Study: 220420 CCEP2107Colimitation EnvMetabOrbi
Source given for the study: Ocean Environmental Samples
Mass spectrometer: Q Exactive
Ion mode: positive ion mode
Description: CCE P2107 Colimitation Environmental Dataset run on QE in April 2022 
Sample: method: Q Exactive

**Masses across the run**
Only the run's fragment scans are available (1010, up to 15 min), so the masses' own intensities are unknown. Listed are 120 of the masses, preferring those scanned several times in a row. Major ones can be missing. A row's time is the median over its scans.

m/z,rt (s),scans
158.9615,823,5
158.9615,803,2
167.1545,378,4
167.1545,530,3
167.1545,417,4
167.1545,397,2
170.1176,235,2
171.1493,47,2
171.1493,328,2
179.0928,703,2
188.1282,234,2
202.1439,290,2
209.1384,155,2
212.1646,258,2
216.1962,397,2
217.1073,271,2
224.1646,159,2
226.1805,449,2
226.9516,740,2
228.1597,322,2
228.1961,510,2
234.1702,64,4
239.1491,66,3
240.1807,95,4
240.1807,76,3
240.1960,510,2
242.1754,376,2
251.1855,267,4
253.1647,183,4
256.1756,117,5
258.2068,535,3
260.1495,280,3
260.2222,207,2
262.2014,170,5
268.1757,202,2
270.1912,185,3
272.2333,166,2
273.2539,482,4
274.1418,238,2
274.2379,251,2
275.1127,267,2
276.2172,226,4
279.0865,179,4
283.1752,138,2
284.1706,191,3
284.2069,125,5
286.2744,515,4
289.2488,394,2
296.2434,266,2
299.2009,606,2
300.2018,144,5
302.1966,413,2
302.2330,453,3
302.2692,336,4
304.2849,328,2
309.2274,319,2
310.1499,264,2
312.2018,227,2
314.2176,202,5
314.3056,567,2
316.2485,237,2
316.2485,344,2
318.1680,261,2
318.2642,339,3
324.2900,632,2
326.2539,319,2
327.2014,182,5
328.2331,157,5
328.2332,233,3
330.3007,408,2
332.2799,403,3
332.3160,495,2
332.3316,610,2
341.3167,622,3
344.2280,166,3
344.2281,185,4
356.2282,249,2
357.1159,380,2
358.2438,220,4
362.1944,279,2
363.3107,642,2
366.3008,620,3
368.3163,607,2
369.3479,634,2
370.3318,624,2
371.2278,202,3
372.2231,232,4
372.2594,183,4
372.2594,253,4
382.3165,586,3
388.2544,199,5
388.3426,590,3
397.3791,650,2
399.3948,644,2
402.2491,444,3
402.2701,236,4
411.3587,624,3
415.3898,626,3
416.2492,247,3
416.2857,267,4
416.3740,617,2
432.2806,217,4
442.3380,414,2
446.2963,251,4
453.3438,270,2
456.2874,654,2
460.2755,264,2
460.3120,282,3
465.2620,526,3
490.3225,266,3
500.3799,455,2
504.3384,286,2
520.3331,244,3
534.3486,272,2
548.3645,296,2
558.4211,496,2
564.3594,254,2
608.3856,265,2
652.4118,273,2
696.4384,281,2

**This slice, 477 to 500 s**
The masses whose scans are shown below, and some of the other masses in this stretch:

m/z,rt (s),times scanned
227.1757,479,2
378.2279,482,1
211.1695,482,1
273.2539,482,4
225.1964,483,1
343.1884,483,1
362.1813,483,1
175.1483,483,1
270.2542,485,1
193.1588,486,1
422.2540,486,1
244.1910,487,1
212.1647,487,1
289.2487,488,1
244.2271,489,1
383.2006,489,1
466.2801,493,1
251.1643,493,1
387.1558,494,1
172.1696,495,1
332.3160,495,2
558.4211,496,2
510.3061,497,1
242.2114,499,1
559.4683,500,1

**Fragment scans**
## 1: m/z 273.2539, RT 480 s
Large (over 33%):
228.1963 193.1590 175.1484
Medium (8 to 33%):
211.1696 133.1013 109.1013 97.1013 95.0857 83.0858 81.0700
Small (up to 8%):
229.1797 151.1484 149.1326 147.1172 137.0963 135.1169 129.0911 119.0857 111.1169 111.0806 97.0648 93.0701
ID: Neutral losses: C2H7N to 228.1963. Low-mass fragments fit 109.1013 C8H13+, 97.1013 C7H13+, 95.0857 C7H11+, 83.0858 C6H11+, 81.0700 C6H9+. Formula candidates: C15H33N2O2+ 0.14.

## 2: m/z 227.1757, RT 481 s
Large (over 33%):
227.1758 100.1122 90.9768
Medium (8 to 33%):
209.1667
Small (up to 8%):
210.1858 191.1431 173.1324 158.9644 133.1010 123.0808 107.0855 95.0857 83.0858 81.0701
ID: Tentatively 1,8-diazacyclotetradecane-2,7-dione, O=C1CCCCC(=O)NCCCCCCN1 (C12H22N2O2, [M+H]+). Estimated probability 0.64.
Ranked candidates for C12H22N2O2 [M+H]+: 0.64 1,8-diazacyclotetradecane-2,7-dione, O=C1CCCCC(=O)NCCCCCCN1 | 0.36 something else

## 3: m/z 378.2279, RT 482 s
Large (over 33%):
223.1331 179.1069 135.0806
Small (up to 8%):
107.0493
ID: Likely CC(C)(c1ccc(OCCO)cc1)c1ccc(OCCOCCO)cc1 (C21H28O5, [M+NH4]+). Estimated probability 0.81.
Ranked candidates for C21H28O5 [M+NH4]+: 0.81 CC(C)(c1ccc(OCCO)cc1)c1ccc(OCCOCCO)cc1 | 0.19 something else

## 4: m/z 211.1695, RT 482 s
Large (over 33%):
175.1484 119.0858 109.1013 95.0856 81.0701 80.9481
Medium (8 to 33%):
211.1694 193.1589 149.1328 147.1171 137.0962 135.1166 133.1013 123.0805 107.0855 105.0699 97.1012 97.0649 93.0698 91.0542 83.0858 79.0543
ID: The ion is C13H23O2+. Estimated probability 1.00.

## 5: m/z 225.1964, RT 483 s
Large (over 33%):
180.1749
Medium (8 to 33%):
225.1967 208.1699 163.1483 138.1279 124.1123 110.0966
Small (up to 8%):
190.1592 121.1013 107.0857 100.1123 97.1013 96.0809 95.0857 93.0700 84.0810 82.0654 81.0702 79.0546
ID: The ion is C13H25N2O+. Estimated probability 0.99.

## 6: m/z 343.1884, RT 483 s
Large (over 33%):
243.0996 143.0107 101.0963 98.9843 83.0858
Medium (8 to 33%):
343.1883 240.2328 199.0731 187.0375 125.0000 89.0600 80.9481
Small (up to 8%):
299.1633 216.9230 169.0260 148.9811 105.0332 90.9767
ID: Tentatively bis(2-butoxyethyl) 2-hydroxyethyl phosphate, CCCCOCCOP(=O)(OCCO)OCCOCCCC (C14H31O7P, [M+H]+). Estimated probability 0.63. Class: Organic phosphoric acids and derivatives.
Ranked candidates for C14H31O7P [M+H]+: 0.63 bis(2-butoxyethyl) 2-hydroxyethyl phosphate, CCCCOCCOP(=O)(OCCO)OCCOCCCC | 0.05 CCCCOCCOCCOP(=O)(O)OCCOCCCC (in silico) | 0.32 something else

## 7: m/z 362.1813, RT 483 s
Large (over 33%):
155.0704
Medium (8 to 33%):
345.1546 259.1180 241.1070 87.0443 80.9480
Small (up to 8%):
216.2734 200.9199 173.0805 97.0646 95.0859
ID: Neutral losses: NH3 to 345.1546. Tentatively CC1CC(=O)OC(C)CC(=O)OC(C)CC(=O)OC(C)CC(=O)O1 (C16H24O8, [M+NH4]+). Estimated probability 0.59.
Ranked candidates for C16H24O8 [M+NH4]+: 0.59 CC1CC(=O)OC(C)CC(=O)OC(C)CC(=O)OC(C)CC(=O)O1 | 0.41 something else

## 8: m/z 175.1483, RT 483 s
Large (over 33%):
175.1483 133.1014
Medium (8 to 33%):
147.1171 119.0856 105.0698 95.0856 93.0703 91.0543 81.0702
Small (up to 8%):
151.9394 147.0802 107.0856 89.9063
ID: The ion is C13H19+. Estimated probability 1.00.

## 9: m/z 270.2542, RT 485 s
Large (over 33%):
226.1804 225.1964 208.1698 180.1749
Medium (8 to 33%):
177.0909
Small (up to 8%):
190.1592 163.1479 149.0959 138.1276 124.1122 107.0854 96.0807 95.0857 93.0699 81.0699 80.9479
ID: Neutral losses: C2H7N to 225.1964.

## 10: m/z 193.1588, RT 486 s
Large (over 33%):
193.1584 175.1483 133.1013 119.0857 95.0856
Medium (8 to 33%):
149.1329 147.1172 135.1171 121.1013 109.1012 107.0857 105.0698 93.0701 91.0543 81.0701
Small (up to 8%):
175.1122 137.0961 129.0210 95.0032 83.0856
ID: The ion is C13H21O+. Estimated probability 1.00.

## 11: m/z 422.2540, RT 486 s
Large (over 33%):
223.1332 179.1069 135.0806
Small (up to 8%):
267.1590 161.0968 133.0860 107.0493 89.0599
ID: The ion is C23H36NO6+. Estimated probability 1.00. Class: Benzene and substituted derivatives.

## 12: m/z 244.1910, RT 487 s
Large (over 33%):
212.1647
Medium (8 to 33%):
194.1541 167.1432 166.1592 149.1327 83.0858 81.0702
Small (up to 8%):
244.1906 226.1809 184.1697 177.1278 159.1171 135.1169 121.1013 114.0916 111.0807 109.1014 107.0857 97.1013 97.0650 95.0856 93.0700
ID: The ion is C13H26NO3+. Estimated probability 1.00. Class: Fatty Acyls.

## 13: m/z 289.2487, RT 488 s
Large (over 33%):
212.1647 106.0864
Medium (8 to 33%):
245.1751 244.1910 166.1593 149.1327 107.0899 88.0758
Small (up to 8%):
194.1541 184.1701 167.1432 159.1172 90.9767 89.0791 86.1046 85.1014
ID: Neutral losses: C2H7N to 244.1910. Best ion formula, uncertain: C15H33N2O3+. A better scan would help confirm this. Estimated probability 0.75.

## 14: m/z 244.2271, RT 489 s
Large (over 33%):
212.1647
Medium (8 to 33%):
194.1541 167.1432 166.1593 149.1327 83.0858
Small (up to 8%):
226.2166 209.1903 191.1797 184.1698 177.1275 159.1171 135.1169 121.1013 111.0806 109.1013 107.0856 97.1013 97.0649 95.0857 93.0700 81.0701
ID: The ion is C14H30NO2+. Some main peaks are unassigned, so the spectrum may be mixed.

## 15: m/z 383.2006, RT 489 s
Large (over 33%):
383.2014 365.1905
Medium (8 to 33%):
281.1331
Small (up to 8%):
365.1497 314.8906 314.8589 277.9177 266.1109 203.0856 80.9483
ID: Neutral losses: H2O to 365.1905. Best ion formula, uncertain: C27H27O2+. Estimated probability 0.59.

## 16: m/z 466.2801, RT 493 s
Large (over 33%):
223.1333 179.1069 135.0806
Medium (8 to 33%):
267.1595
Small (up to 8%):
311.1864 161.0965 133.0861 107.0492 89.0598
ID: The ion is C25H40NO7+. Estimated probability 1.00. Class: Benzene and substituted derivatives.

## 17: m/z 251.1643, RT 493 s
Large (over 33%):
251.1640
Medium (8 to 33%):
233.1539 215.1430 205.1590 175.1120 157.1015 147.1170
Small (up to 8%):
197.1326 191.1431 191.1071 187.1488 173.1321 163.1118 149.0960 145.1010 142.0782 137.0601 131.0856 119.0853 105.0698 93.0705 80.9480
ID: Ion C15H23O3+, likely [M+H]+ of C15H22O3; structure open. Estimated probability 0.93.

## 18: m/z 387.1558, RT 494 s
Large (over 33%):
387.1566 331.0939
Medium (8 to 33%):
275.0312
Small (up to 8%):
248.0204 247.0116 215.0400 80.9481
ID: Neutral losses: C4H8 to 331.0939. Best ion formula, uncertain: C21H27N2OS2+. Estimated probability 0.54.

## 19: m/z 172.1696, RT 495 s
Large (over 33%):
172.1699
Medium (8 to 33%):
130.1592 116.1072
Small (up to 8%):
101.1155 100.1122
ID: Ion C10H22NO+, likely [M+H]+ of C10H21NO; structure open. Estimated probability 0.92.
Ranked candidates for C10H21NO [M+H]+: 0.40 N,N-Dibutylacetamide, CCCCN(CCCC)C(C)=O | 0.60 something else

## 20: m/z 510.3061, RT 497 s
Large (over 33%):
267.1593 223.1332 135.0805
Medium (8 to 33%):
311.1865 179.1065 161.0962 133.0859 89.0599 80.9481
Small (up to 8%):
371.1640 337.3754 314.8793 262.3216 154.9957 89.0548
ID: Ion C27H44NO8+, likely [M+NH4]+ of C27H40O8; structure open. Estimated probability 0.98. Class: Benzene and substituted derivatives.
Ranked candidates for C27H40O8 [M+NH4]+: 0.25 CC(C)(c1ccc(OCCOCCOCCO)cc1)c1ccc(OCCOCCOCCO)cc1 | 0.08 CC(C)(c1ccc(OCCOCCO)cc1)c1ccc(OCCOCCOCCOCCO)cc1 (in silico) | 0.04 CCC(c1ccc(OCCOCCOCCO)cc1)c1ccc(OCCOCCOCCO)cc1 | 0.63 something else

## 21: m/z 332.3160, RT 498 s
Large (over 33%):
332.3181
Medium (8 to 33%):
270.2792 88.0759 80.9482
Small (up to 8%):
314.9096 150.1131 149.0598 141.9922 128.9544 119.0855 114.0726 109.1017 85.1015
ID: Ion C19H42NO3+, likely [M+H]+ of C19H41NO3; structure open. Estimated probability 0.77. Class: Organonitrogen compounds.
Ranked candidates: 0.19 CCCCCCCCCCCCCN(CCO)CCOCCO as [M+H]+ (in silico) | 0.08 tris(2-hydroxyethyl)-tridecylazanium, CCCCCCCCCCCCC[N+](CCO)(CCO)CCO as [M]+ | 0.73 something else

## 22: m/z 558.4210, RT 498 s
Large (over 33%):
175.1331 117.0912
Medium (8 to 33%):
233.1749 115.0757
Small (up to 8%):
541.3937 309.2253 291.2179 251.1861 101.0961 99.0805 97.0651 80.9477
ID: Tentatively PPG (9), CC(O)COC(C)COC(C)COC(C)COC(C)COC(C)COC(C)COC(C)COC(C)CO (C27H56O10, [M+NH4]+). Estimated probability 0.67. Class: Organooxygen compounds.
Ranked candidates for C27H56O10 [M+NH4]+: 0.67 PPG (9), CC(O)COC(C)COC(C)COC(C)COC(C)COC(C)COC(C)COC(C)COC(C)CO | 0.33 something else

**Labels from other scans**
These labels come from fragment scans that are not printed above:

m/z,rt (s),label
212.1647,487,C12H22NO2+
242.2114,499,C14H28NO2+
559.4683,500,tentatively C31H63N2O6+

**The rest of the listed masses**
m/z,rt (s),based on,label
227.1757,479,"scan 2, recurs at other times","tentatively 1,8-diazacyclotetradecane-2,7-dione, C12H22N2O2 [M+H]+, usually a lab contaminant (perhaps background, or a peak's tail)"
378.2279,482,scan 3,"likely CC(C)(c1ccc(OCCO)cc1)c1ccc(OCCOCCO)cc1, C21H28O5 [M+NH4]+, usually a lab contaminant"
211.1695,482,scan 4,C13H23O2+
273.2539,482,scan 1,no label
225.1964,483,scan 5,C13H25N2O+
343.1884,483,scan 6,"tentatively bis(2-butoxyethyl) 2-hydroxyethyl phosphate, C14H31O7P [M+H]+, usually a lab contaminant"
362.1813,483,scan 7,"tentatively CC1CC(=O)OC(C)CC(=O)OC(C)CC(=O)OC(C)CC(=O)O1, C16H24O8 [M+NH4]+"
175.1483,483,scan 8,C13H19+
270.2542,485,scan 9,no label
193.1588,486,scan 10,C13H21O+
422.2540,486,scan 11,C23H36NO6+
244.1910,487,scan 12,C13H26NO3+
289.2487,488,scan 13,tentatively C15H33N2O3+
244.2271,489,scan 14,probably C14H30NO2+ (the spectrum may be mixed)
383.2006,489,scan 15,tentatively C27H27O2+
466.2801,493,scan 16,C25H40NO7+
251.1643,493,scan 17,probably C15H22O3 [M+H]+
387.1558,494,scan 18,tentatively C21H27N2OS2+
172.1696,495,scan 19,probably C10H21NO [M+H]+
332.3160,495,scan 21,probably C19H41NO3 [M+H]+
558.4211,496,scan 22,"tentatively PPG (9), C27H56O10 [M+NH4]+, usually a lab contaminant"
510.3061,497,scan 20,probably C27H40O8 [M+NH4]+